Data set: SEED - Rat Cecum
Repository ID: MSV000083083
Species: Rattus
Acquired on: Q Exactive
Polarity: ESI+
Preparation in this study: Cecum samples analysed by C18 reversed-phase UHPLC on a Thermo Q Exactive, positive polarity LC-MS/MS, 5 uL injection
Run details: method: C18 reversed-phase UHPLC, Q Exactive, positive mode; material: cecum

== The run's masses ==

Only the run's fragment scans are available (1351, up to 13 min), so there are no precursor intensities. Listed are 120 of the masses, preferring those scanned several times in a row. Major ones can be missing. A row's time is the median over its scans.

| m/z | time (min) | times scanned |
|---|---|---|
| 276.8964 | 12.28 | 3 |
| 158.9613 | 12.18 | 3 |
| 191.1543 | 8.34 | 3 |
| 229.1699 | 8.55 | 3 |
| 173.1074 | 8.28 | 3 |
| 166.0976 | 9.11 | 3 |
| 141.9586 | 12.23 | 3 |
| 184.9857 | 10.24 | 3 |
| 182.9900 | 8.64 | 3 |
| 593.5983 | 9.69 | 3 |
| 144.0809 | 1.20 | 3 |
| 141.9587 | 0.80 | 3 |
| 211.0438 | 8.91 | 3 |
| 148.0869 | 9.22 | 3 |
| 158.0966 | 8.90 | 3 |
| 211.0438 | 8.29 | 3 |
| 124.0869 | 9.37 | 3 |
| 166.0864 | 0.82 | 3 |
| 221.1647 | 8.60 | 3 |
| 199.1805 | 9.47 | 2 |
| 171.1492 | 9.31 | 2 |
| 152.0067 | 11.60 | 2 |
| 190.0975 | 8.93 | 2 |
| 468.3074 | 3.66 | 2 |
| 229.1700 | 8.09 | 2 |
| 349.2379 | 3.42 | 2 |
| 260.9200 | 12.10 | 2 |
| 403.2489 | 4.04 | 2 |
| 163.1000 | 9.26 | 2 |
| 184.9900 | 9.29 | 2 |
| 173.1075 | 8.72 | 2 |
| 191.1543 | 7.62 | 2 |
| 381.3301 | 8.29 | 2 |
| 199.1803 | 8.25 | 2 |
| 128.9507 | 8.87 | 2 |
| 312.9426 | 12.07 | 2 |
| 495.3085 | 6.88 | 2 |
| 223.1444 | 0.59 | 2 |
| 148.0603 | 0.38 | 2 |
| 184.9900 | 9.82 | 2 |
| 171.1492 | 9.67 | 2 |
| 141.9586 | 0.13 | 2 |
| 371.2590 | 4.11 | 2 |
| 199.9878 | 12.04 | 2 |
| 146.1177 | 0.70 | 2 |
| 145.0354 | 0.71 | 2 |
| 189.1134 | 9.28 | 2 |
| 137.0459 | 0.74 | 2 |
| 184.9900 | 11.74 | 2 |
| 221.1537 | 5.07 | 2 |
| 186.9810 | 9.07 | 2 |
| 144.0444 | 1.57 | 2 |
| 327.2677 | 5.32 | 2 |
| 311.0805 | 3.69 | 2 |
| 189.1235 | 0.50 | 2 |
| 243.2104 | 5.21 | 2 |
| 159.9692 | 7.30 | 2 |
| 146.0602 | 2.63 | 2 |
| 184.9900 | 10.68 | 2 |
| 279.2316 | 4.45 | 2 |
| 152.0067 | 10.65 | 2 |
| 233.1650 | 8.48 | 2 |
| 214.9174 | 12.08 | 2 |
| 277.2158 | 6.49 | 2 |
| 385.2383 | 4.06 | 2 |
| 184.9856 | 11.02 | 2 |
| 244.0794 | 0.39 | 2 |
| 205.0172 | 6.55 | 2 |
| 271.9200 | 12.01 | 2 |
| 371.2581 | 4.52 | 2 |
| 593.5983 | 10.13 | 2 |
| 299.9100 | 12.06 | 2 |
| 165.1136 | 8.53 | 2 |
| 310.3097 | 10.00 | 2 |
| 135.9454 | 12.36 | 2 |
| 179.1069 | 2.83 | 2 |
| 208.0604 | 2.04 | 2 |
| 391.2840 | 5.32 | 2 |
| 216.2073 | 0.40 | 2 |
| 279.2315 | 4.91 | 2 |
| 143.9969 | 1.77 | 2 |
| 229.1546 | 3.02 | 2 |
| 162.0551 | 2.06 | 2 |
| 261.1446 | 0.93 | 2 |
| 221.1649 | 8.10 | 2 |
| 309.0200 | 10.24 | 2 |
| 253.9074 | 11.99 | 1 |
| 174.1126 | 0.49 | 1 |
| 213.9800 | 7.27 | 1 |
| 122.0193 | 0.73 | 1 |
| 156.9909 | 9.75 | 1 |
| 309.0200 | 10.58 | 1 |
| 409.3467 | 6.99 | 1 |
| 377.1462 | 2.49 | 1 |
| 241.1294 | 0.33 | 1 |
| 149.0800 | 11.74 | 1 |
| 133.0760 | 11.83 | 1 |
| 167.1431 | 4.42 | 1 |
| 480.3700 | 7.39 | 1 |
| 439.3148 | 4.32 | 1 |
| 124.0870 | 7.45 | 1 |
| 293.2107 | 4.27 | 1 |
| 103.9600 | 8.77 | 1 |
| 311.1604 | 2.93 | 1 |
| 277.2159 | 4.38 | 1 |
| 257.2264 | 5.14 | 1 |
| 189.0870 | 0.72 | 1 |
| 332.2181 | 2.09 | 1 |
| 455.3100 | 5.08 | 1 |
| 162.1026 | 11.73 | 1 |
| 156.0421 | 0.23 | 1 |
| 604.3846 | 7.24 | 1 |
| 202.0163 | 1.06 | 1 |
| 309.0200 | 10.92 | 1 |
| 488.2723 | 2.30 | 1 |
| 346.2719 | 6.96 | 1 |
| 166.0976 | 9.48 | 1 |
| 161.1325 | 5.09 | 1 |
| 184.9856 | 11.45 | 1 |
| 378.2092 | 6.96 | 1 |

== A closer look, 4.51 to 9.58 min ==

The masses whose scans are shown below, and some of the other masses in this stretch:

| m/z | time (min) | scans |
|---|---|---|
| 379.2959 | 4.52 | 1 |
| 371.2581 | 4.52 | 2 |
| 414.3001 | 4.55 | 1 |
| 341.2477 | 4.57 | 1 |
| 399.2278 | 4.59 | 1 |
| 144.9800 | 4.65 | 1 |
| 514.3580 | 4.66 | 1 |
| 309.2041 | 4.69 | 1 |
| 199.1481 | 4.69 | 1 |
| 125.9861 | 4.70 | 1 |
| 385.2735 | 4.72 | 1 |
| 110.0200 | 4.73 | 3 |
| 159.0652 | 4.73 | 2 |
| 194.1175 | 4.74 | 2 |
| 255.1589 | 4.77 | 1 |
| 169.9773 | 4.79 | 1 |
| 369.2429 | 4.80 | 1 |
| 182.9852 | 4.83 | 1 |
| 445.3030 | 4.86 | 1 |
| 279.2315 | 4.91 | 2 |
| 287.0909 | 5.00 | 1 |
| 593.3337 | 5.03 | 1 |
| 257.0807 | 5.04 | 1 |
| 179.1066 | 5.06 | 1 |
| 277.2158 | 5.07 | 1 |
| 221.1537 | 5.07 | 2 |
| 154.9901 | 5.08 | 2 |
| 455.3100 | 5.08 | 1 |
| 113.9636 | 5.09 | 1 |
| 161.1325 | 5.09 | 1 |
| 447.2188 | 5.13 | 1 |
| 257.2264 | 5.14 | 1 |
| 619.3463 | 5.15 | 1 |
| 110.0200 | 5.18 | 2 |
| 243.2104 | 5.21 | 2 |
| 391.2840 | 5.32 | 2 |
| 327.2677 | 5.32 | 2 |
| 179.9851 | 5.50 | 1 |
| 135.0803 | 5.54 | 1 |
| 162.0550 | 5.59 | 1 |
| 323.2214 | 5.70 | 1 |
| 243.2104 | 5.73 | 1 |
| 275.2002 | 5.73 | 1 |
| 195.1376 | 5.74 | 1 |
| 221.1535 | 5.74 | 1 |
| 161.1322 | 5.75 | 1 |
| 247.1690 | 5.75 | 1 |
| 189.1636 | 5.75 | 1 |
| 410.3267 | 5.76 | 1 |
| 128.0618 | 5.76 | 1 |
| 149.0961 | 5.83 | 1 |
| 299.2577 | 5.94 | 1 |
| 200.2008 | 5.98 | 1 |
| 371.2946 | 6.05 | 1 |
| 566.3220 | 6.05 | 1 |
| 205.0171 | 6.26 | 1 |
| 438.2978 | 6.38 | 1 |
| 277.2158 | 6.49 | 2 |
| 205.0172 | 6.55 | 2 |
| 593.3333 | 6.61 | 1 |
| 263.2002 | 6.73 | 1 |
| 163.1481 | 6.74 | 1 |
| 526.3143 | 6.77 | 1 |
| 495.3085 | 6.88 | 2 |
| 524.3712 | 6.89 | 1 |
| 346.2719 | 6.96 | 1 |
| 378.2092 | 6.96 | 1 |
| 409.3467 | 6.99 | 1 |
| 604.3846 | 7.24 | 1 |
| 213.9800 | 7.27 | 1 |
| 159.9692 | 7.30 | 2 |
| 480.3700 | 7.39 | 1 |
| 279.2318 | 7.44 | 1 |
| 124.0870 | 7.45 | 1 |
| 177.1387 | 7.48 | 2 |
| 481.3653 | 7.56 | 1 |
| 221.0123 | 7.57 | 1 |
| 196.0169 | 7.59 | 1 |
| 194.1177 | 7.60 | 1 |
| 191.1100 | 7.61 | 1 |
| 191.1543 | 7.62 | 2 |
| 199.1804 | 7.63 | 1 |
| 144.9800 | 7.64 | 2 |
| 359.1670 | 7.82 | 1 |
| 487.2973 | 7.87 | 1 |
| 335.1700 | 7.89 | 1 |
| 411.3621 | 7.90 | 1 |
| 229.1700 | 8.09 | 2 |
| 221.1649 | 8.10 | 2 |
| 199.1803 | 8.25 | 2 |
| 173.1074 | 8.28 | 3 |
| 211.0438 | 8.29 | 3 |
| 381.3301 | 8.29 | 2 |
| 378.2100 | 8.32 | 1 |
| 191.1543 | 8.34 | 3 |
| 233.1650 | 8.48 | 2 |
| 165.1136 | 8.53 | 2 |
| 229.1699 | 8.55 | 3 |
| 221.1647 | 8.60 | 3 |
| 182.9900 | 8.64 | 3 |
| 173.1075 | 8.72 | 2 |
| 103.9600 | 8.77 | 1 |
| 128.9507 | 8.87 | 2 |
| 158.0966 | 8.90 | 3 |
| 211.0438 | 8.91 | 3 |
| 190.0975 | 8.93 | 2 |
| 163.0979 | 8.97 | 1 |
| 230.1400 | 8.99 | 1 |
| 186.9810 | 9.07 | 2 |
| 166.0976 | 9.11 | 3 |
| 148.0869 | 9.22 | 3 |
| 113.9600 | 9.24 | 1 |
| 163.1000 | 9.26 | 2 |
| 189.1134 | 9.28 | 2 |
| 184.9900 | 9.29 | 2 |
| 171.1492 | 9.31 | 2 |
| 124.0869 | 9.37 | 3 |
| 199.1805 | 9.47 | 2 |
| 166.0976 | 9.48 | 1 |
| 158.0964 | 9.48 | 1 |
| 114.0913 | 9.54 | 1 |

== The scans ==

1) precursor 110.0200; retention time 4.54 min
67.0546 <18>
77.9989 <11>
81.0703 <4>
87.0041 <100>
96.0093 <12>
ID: Reads as inorganic or metal-containing ion. This scan alone may not settle the call.

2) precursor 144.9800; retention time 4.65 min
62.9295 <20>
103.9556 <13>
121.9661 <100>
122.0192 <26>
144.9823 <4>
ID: Reads as inorganic or metal-containing ion.

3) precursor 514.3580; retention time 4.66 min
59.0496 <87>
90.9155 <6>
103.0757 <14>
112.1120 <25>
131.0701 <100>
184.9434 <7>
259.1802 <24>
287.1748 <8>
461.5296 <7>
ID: Assigned product ions: 131.0701 C6H11O3+, 59.0496 C3H7O+. Best ion formula, uncertain: C24H52NO10+.

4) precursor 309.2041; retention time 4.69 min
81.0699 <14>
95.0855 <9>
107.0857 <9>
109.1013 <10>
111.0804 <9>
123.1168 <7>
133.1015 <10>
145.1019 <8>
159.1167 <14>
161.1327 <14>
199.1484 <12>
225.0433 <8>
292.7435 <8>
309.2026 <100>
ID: Best ion formula, uncertain: C16H30NaO4+. This scan alone may not settle the call.

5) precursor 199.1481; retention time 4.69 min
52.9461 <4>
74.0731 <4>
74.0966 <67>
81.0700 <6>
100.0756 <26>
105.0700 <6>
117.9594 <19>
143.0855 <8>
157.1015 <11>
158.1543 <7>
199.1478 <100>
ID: Losses from the precursor: C3H6 to 157.1015, C4H8 to 143.0855. Assigned product ions: 157.1015 C12H13+, 143.0855 C11H11+, 105.0700 C8H9+, 81.0700 C6H9+. Best ion formula, uncertain: C15H19+. May be an in-source fragment.

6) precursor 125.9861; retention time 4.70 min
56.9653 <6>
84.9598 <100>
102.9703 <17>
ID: Probably not a sample metabolite as such: calcium adduct ion, CaC3H4NO2+.

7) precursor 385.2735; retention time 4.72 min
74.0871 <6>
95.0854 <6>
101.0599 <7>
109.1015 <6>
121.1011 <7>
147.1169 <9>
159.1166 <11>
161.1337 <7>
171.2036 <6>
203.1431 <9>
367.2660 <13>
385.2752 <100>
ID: Peaks explained: 203.1431 C14H19O+, 159.1166 C12H15+, 147.1169 C11H15+, 121.1011 C9H13+. The ion is C25H37O3+.
Chance of each structure for C25H36O3 [M+H]+:
- 11% Ophiobolin X, CC(C)=CC=CC(C)C1CCC2(C)CC3C4C(=CCC12)C(=O)OC4CC3(C)O
- 9% Variecolactone, C=C(C)C1CCC2(C)CCC3(C)CC4C(C)CC5(O)OC(=O)C(=CCC3C12)C45
- 6% CC(C)=CCCC(C)C1=CCC2(C)CC3C(C(=O)CC3(C)O)C(C=O)=CCC12
- 74% other

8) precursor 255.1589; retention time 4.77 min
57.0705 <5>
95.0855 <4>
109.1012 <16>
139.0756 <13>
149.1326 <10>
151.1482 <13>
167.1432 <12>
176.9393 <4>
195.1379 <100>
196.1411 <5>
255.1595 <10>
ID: Losses from the precursor: C2H4O2 to 195.1379, C6H10O4 to 109.1012. Peaks explained: 195.1379 C12H19O2+, 109.1012 C8H13+. C14H23O4+; most likely C14H22O4 as [M+H]+. No structure assigned.

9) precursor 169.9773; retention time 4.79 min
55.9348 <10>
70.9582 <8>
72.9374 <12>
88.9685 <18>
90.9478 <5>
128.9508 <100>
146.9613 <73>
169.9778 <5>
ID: Reads as inorganic or metal-containing ion.

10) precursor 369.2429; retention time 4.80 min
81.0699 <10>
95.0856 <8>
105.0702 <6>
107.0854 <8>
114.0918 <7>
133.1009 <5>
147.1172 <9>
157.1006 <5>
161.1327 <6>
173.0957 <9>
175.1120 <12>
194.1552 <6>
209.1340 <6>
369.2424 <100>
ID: Fragments: 175.1120 C12H15O+, 173.0957 C12H13O+, 81.0699 C6H9+. Best ion formula, uncertain: C24H33O3+.

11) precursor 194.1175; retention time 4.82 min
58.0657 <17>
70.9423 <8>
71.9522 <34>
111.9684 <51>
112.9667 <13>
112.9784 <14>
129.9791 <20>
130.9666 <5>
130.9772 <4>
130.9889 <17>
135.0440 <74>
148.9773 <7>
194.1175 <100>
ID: Losses from the precursor: C3H9N to 135.0440. Fragment formulas: 135.0440 C8H7O2+, 58.0657 C3H8N+. C11H16NO2+; most likely C11H16NO2 as [M]+. No structure assigned.

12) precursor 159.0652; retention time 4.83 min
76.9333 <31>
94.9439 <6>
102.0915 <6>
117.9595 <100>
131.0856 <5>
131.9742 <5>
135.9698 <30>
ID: Reads as inorganic or metal-containing ion.

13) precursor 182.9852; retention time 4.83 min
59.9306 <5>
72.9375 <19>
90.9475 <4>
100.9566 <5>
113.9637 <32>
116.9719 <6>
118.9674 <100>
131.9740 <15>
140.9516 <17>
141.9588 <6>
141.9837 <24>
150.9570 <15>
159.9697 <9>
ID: Reads as inorganic or metal-containing ion.

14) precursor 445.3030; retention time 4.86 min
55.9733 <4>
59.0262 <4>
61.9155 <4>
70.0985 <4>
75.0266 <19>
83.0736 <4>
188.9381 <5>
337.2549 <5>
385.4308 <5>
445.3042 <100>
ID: Best ion formula, uncertain: C24H42N2NaO4+. This scan alone may not settle the call.

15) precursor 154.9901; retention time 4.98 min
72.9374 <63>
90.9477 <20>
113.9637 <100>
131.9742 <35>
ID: Reads as inorganic or metal-containing ion.

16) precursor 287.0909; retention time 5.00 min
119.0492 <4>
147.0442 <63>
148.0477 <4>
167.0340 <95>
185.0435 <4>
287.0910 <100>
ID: Fragments: 185.0435 C8H9O5+, 167.0340 C8H7O4+, 147.0442 C9H7O2+, 119.0492 C8H7O+. Likely Sakuranetin, COc1cc(O)c2c(c1)OC(c1ccc(O)cc1)CC2=O (C16H14O5, [M+H]+).
Chance of each structure for C16H14O5 [M+H]+:
- 74% Sakuranetin, COc1cc(O)c2c(c1)OC(c1ccc(O)cc1)CC2=O
- 26% other

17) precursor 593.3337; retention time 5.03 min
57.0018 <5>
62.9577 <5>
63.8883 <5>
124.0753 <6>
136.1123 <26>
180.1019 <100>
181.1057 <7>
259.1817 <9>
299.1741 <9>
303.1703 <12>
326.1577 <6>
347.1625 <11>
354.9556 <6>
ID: Assigned ions: 303.1703 C17H23N2O3+, 180.1019 C10H14NO2+, 136.1123 C9H14N+, 124.0753 C7H10NO+. [M+H]+ of C33H44N4O6; best candidate, uncertain: Urobilinogen, CCC1=C(C)C(Cc2[nH]c(Cc3[nH]c(CC4NC(=O)C(C)=C4CC)c(C)c3CCC(=O)O)c(CCC(=O)O)c2C)NC1=O. Class: Tetrapyrroles and derivatives.
Chance of each structure for C33H44N4O6 [M+H]+:
- 60% Urobilinogen, CCC1=C(C)C(Cc2[nH]c(Cc3[nH]c(CC4NC(=O)C(C)=C4CC)c(C)c3CCC(=O)O)c(CCC(=O)O)c2C)NC1=O
- 8% CCC1=C(C)C(Cc2[nH]c(Cc3[nH]c(CC4NC(=O)C(CC)=C4C)c(C)c3CCC(=O)O)c(CCC(=O)O)c2C)NC1=O
- 32% other

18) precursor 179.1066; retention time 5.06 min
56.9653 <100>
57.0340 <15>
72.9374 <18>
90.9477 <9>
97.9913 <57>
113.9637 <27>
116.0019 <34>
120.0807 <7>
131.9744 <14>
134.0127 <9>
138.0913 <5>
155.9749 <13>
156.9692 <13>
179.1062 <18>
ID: The ion is C11H15O2+. This scan alone may not settle the call. Some main peaks are unassigned, so the spectrum may be mixed.

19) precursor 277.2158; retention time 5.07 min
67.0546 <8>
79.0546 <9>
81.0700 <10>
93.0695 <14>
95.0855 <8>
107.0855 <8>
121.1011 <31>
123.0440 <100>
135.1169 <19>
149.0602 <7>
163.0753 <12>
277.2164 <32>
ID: The ion is C18H29O2+. This scan alone may not settle the call.

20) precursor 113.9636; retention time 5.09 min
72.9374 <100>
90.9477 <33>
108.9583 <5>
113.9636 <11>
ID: Probably not a sample metabolite as such: iron adduct ion, FeC2H4NO+.

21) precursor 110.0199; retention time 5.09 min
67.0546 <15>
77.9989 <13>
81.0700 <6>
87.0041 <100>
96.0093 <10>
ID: Reads as inorganic or metal-containing ion. This scan alone may not settle the call.

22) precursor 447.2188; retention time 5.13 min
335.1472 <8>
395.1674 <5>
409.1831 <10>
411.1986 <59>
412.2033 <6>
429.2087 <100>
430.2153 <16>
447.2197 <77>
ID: Losses from the precursor: H2O to 429.2087, 2 H2O to 411.1986. Formula: undetermined. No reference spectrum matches.

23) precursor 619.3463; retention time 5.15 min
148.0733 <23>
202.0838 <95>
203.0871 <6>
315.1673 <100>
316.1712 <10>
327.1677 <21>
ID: Peaks explained: 327.1677 C17H24N2NaO3+, 202.0838 C10H13NNaO2+, 148.0733 C7H11NNaO+. Likely Stercobilinogen, CCC1C(=O)NC(Cc2[nH]c(Cc3[nH]c(CC4NC(=O)C(C)C4CC)c(C)c3CCC(=O)O)c(CCC(=O)O)c2C)C1C (C33H48N4O6, [M+Na]+).
Chance of each structure for C33H48N4O6 [M+Na]+:
- 77% Stercobilinogen, CCC1C(=O)NC(Cc2[nH]c(Cc3[nH]c(CC4NC(=O)C(C)C4CC)c(C)c3CCC(=O)O)c(CCC(=O)O)c2C)C1C
- 23% other

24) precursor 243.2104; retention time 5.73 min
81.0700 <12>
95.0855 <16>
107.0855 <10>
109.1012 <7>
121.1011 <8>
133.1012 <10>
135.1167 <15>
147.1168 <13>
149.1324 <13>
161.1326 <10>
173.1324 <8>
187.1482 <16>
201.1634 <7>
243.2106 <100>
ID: Fragment formulas: 187.1482 C14H19+, 147.1168 C11H15+, 135.1167 C10H15+, 95.0855 C7H11+. The ion is C18H27+.

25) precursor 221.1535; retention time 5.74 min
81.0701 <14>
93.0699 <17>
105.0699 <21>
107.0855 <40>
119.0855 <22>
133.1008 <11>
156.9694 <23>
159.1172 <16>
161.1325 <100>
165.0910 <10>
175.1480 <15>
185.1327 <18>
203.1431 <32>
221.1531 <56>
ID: Assigned ions: 203.1431 C14H19O+, 161.1325 C12H17+, 107.0855 C8H11+. The ion is C14H21O2+.

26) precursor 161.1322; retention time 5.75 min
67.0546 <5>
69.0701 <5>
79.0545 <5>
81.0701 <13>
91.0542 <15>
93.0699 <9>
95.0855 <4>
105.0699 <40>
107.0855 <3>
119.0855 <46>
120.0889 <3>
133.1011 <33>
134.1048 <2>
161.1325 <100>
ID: Assigned ions: 133.1011 C10H13+, 119.0855 C9H11+, 105.0699 C8H9+. The ion is C12H17+.

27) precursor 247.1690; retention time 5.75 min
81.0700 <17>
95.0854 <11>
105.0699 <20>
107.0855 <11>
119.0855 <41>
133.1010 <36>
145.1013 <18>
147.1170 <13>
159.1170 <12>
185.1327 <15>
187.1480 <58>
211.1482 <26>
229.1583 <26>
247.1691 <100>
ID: Assigned ions: 229.1583 C16H21O+, 187.1480 C14H19+, 133.1010 C10H13+, 119.0855 C9H11+. The ion is C16H23O2+.

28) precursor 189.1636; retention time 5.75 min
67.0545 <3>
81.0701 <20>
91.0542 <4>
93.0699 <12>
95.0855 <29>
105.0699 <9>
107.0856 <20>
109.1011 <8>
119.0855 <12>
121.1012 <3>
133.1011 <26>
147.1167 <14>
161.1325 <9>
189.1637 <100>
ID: Assigned product ions: 133.1011 C10H13+, 95.0855 C7H11+. The ion is C14H21+.

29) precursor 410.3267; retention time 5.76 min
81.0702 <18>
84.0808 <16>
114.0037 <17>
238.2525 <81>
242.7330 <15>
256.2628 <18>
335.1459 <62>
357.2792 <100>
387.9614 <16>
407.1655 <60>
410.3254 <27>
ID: Fragment formulas: 357.2792 C24H37O2+, 256.2628 C16H34NO+, 238.2525 C16H32N+, 84.0808 C5H10N+, 81.0702 C6H9+. The ion is C24H44NO4+.
Chance of each structure for C24H40O4 [M+NH4]+:
- 23% Hyodeoxycholic acid, CC(CCC(=O)O)C1CCC2C3CC(O)C4CC(O)CCC4(C)C3CCC12C
- 9% ChenoDeoxyCholic acid, CC(CCC(=O)O)C1CCC2C3C(O)CC4CC(O)CCC4(C)C3CCC12C
- 6% CC(CCC(=O)O)C1CCC2C3CCC4CC(O)CCC4(C)C3C(O)CC12C
- 5% Deoxycholic acid, CC(CCC(=O)O)C1CCC2C3CCC4CC(O)CCC4(C)C3CC(O)C12C
- 5% CCC1C(O)C2C3CCC(C(C)CCC(=O)O)C3CCC2C2CCC(O)CC12
- 52% other

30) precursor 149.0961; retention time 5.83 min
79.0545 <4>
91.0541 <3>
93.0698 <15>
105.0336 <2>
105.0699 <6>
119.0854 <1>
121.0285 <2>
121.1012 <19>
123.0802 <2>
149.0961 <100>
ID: The ion is C10H13O+.

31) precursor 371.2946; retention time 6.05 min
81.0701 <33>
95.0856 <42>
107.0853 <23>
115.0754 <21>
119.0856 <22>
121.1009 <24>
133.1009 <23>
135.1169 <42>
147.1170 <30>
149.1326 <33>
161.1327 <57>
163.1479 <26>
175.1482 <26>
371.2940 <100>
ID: The ion is C25H39O2+. Class: Steroids and steroid derivatives.

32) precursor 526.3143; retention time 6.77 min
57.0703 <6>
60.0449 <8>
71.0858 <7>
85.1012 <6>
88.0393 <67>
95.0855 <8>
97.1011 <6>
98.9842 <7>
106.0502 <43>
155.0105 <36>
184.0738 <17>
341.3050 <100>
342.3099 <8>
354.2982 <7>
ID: Peaks explained: 341.3050 C21H41O3+, 184.0738 C5H15NO4P+, 155.0105 C3H8O5P+, 106.0502 C3H8NO3+. Tentative: LPS 18:0 (C24H48NO9P, [M+H]+).

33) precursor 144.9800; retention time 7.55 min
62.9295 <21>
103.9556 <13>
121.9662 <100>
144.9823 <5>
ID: Reads as inorganic or metal-containing ion. This scan alone may not settle the call.

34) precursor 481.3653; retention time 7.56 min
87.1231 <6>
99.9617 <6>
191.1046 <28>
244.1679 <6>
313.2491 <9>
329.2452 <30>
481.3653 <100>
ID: Fragment formulas: 329.2452 C20H34NaO2+, 313.2491 C20H34NaO+, 191.1046 C10H16NaO2+. Best ion formula, uncertain: C30H50NaO3+.

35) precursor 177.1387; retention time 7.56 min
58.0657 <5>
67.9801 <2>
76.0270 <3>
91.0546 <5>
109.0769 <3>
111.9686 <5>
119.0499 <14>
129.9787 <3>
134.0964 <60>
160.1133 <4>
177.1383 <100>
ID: Fragments: 134.0964 C9H12N+, 109.0769 C6H9N2+, 91.0546 C7H7+, 58.0657 C3H8N+. C11H17N2+; most likely C11H16N2 as [M+H]+. No structure assigned.
Chance of each structure for C11H16N2 [M+H]+:
- 20% 1-(3-Methylphenyl)piperazine, Cc1cccc(N2CCNCC2)c1
- 5% 1-(4-methylphenyl)piperazine, Cc1ccc(N2CCNCC2)cc1
- 3% Ortho-Methylphenylpiperazine, Cc1ccccc1N1CCNCC1
- 3% 1-methyl-3-phenylpiperazine, CN1CCNC(c2ccccc2)C1
- 69% other

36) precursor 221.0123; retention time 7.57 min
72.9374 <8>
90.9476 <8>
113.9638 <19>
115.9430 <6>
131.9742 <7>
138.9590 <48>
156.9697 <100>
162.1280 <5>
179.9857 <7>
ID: Reads as inorganic or metal-containing ion.

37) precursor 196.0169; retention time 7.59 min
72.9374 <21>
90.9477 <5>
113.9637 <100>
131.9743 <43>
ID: Reads as inorganic or metal-containing ion.

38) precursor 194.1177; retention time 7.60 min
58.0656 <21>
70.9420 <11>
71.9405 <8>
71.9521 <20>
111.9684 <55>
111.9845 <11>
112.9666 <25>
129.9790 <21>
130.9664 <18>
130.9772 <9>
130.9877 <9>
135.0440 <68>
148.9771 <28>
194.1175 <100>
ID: Losses from the precursor: C3H9N to 135.0440. C11H16NO2+; most likely C11H16NO2 as [M]+. No structure assigned.

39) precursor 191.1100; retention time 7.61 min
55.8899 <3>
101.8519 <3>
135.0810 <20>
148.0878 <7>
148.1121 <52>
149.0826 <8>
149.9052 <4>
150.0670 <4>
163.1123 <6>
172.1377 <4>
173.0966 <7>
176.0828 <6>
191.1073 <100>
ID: Formula: undetermined. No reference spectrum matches.

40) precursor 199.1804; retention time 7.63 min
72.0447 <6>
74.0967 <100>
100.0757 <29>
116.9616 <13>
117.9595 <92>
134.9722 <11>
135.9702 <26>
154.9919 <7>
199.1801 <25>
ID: Assigned ions: 100.0757 C5H10NO+, 74.0967 C4H12N+, 72.0447 C3H6NO+. C11H23N2O+; most likely C11H22N2O as [M+H]+. No structure assigned.

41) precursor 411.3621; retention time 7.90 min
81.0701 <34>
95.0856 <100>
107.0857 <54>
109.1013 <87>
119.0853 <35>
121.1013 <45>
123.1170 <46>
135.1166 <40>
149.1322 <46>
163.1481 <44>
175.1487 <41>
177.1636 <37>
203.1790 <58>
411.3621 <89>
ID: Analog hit: Beta-Boswellic acid | CC1CCC2(C)CCC3(C)C(=CCC4C5(C)CCC(O)C(C)(C(=O)O)C5CCC43C)C2C1C | [M+H-H2O]+ | delta -27.9949 | -CO. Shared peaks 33, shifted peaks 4. That gives C29H47O+. Treat the relationship as a lead only.

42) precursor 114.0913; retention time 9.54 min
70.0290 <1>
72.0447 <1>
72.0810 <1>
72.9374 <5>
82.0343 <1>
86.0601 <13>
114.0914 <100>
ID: Assigned ions: 86.0601 C4H8NO+, 72.0810 C4H10N+, 72.0447 C3H6NO+. C6H12NO+; most likely C6H11NO as [M+H]+. No structure assigned.
Chance of each structure for C6H11NO [M+H]+:
- 16% 1-Ethyl-2-pyrrolidinone, CCN1CCCC1=O
- 3% N-ethylcyclopropanecarboxamide, CCNC(=O)C1CC1
- 81% other

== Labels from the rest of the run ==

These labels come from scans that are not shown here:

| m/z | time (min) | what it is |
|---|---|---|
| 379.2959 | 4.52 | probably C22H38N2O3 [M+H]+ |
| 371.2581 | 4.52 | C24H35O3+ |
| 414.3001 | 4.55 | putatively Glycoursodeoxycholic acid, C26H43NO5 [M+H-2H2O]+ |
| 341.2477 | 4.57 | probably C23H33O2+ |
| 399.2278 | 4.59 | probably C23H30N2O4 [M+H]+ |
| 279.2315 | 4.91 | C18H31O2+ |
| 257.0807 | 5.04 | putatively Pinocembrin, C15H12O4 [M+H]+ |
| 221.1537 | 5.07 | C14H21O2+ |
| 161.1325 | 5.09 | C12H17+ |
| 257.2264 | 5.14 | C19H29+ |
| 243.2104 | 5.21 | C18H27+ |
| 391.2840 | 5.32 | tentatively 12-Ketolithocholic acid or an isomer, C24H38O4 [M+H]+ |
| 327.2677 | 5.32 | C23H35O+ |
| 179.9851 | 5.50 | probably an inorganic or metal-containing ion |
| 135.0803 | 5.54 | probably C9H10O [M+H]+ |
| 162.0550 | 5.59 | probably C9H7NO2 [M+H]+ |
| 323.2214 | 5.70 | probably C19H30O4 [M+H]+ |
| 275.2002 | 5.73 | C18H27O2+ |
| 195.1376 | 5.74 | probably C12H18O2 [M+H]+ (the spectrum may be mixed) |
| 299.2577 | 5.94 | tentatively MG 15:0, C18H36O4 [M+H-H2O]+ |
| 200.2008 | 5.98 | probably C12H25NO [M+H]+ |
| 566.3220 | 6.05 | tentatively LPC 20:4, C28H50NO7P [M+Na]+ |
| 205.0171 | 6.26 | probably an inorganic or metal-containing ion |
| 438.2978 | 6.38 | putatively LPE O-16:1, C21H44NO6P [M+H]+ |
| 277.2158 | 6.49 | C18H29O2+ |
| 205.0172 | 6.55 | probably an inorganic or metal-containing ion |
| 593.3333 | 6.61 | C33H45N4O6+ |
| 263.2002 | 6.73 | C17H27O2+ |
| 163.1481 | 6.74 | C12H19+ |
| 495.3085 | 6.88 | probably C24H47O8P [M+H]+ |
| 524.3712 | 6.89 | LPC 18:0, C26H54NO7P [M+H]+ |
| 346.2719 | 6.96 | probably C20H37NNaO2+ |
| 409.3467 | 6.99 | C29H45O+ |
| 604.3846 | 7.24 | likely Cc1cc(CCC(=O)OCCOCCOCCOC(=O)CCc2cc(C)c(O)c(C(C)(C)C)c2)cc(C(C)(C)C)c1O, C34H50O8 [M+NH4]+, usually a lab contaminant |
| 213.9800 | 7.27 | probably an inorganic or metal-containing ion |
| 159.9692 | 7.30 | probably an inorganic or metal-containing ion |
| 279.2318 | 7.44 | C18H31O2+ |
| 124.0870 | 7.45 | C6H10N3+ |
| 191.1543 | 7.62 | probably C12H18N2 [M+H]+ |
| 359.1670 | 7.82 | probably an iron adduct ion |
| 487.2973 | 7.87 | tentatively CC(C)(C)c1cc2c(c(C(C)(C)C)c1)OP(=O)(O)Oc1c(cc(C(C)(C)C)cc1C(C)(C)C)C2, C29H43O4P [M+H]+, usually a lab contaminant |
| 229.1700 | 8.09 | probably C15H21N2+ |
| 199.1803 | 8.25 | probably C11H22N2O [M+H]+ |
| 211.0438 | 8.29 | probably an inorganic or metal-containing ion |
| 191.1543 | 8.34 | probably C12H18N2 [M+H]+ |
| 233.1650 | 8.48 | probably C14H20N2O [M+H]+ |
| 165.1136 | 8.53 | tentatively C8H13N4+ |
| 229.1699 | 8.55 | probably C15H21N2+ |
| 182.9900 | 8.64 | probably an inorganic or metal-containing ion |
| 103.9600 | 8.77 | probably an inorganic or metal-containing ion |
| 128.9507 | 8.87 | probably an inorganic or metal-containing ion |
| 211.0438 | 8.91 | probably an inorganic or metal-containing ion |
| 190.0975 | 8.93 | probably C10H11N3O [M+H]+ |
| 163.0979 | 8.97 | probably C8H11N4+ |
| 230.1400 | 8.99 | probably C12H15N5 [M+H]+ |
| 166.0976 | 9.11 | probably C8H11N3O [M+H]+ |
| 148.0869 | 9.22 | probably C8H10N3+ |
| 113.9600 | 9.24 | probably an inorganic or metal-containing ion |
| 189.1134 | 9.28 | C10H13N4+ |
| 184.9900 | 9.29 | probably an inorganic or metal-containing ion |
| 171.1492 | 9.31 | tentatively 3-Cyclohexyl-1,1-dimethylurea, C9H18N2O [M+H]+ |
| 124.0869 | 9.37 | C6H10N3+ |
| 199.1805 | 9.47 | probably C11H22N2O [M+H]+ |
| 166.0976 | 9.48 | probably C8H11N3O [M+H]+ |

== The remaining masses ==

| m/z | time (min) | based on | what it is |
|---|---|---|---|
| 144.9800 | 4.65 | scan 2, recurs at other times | probably an inorganic or metal-containing ion (perhaps background, or a peak's tail) |
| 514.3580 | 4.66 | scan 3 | tentatively C24H52NO10+ |
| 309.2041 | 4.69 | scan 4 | tentatively C16H30NaO4+ |
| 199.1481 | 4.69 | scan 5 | tentatively C15H19+ |
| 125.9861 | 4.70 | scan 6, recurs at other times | probably a calcium adduct ion (perhaps background, or a peak's tail) |
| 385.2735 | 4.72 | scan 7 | C25H37O3+ |
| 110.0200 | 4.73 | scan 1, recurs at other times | probably an inorganic or metal-containing ion (perhaps background, or a peak's tail) |
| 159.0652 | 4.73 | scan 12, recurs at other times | probably an inorganic or metal-containing ion (perhaps background, or a peak's tail) |
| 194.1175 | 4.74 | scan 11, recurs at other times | probably C11H16NO2 [M]+ (perhaps background, or a peak's tail) |
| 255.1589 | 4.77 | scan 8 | probably C14H22O4 [M+H]+ |
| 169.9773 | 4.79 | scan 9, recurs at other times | probably an inorganic or metal-containing ion (perhaps background, or a peak's tail) |
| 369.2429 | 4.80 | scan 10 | tentatively C24H33O3+ |
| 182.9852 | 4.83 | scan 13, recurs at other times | probably an inorganic or metal-containing ion (perhaps background, or a peak's tail) |
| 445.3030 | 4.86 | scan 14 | tentatively C24H42N2NaO4+ |
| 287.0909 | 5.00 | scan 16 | likely Sakuranetin, C16H14O5 [M+H]+ |
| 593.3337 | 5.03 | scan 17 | tentatively Urobilinogen, C33H44N4O6 [M+H]+ |
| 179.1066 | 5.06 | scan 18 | probably C11H15O2+ (the spectrum may be mixed) |
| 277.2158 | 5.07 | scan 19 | probably C18H29O2+ |
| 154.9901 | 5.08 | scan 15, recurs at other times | probably an inorganic or metal-containing ion (perhaps background, or a peak's tail) |
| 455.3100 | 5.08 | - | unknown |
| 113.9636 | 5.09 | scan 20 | probably an iron adduct ion |
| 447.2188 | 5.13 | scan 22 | unknown |
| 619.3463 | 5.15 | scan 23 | likely Stercobilinogen, C33H48N4O6 [M+Na]+ |
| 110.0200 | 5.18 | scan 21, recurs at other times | probably an inorganic or metal-containing ion (perhaps background, or a peak's tail) |
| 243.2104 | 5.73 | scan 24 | C18H27+ |
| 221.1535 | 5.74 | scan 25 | C14H21O2+ |
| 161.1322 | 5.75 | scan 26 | C12H17+ |
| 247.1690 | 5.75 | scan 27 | C16H23O2+ |
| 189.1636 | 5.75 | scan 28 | C14H21+ |
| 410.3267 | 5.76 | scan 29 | C24H44NO4+ |
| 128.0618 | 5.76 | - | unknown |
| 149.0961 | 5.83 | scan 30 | C10H13O+ |
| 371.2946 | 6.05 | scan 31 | C25H39O2+ |
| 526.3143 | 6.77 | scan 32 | tentatively LPS 18:0 or an isomer, C24H48NO9P [M+H]+ |
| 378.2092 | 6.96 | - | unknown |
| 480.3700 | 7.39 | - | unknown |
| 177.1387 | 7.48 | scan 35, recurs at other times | probably C11H16N2 [M+H]+ (perhaps background, or a peak's tail) |
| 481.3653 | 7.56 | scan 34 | tentatively C30H50NaO3+ |
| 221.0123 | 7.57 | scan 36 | probably an inorganic or metal-containing ion |
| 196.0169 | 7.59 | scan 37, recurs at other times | probably an inorganic or metal-containing ion (perhaps background, or a peak's tail) |
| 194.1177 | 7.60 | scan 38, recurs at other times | probably C11H16NO2 [M]+ (perhaps background, or a peak's tail) |
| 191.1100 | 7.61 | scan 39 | unknown |
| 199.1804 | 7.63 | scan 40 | probably C11H22N2O [M+H]+ |
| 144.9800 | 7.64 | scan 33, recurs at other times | probably an inorganic or metal-containing ion (perhaps background, or a peak's tail) |
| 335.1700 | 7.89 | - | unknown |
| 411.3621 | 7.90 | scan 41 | C29H47O+ |
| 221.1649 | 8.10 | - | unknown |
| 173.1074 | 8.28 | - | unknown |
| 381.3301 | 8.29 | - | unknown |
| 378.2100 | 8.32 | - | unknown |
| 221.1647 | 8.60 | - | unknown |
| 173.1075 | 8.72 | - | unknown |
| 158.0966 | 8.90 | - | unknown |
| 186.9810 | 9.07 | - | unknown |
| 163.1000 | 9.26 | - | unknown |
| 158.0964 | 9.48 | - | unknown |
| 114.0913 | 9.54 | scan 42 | probably C6H11NO [M+H]+ |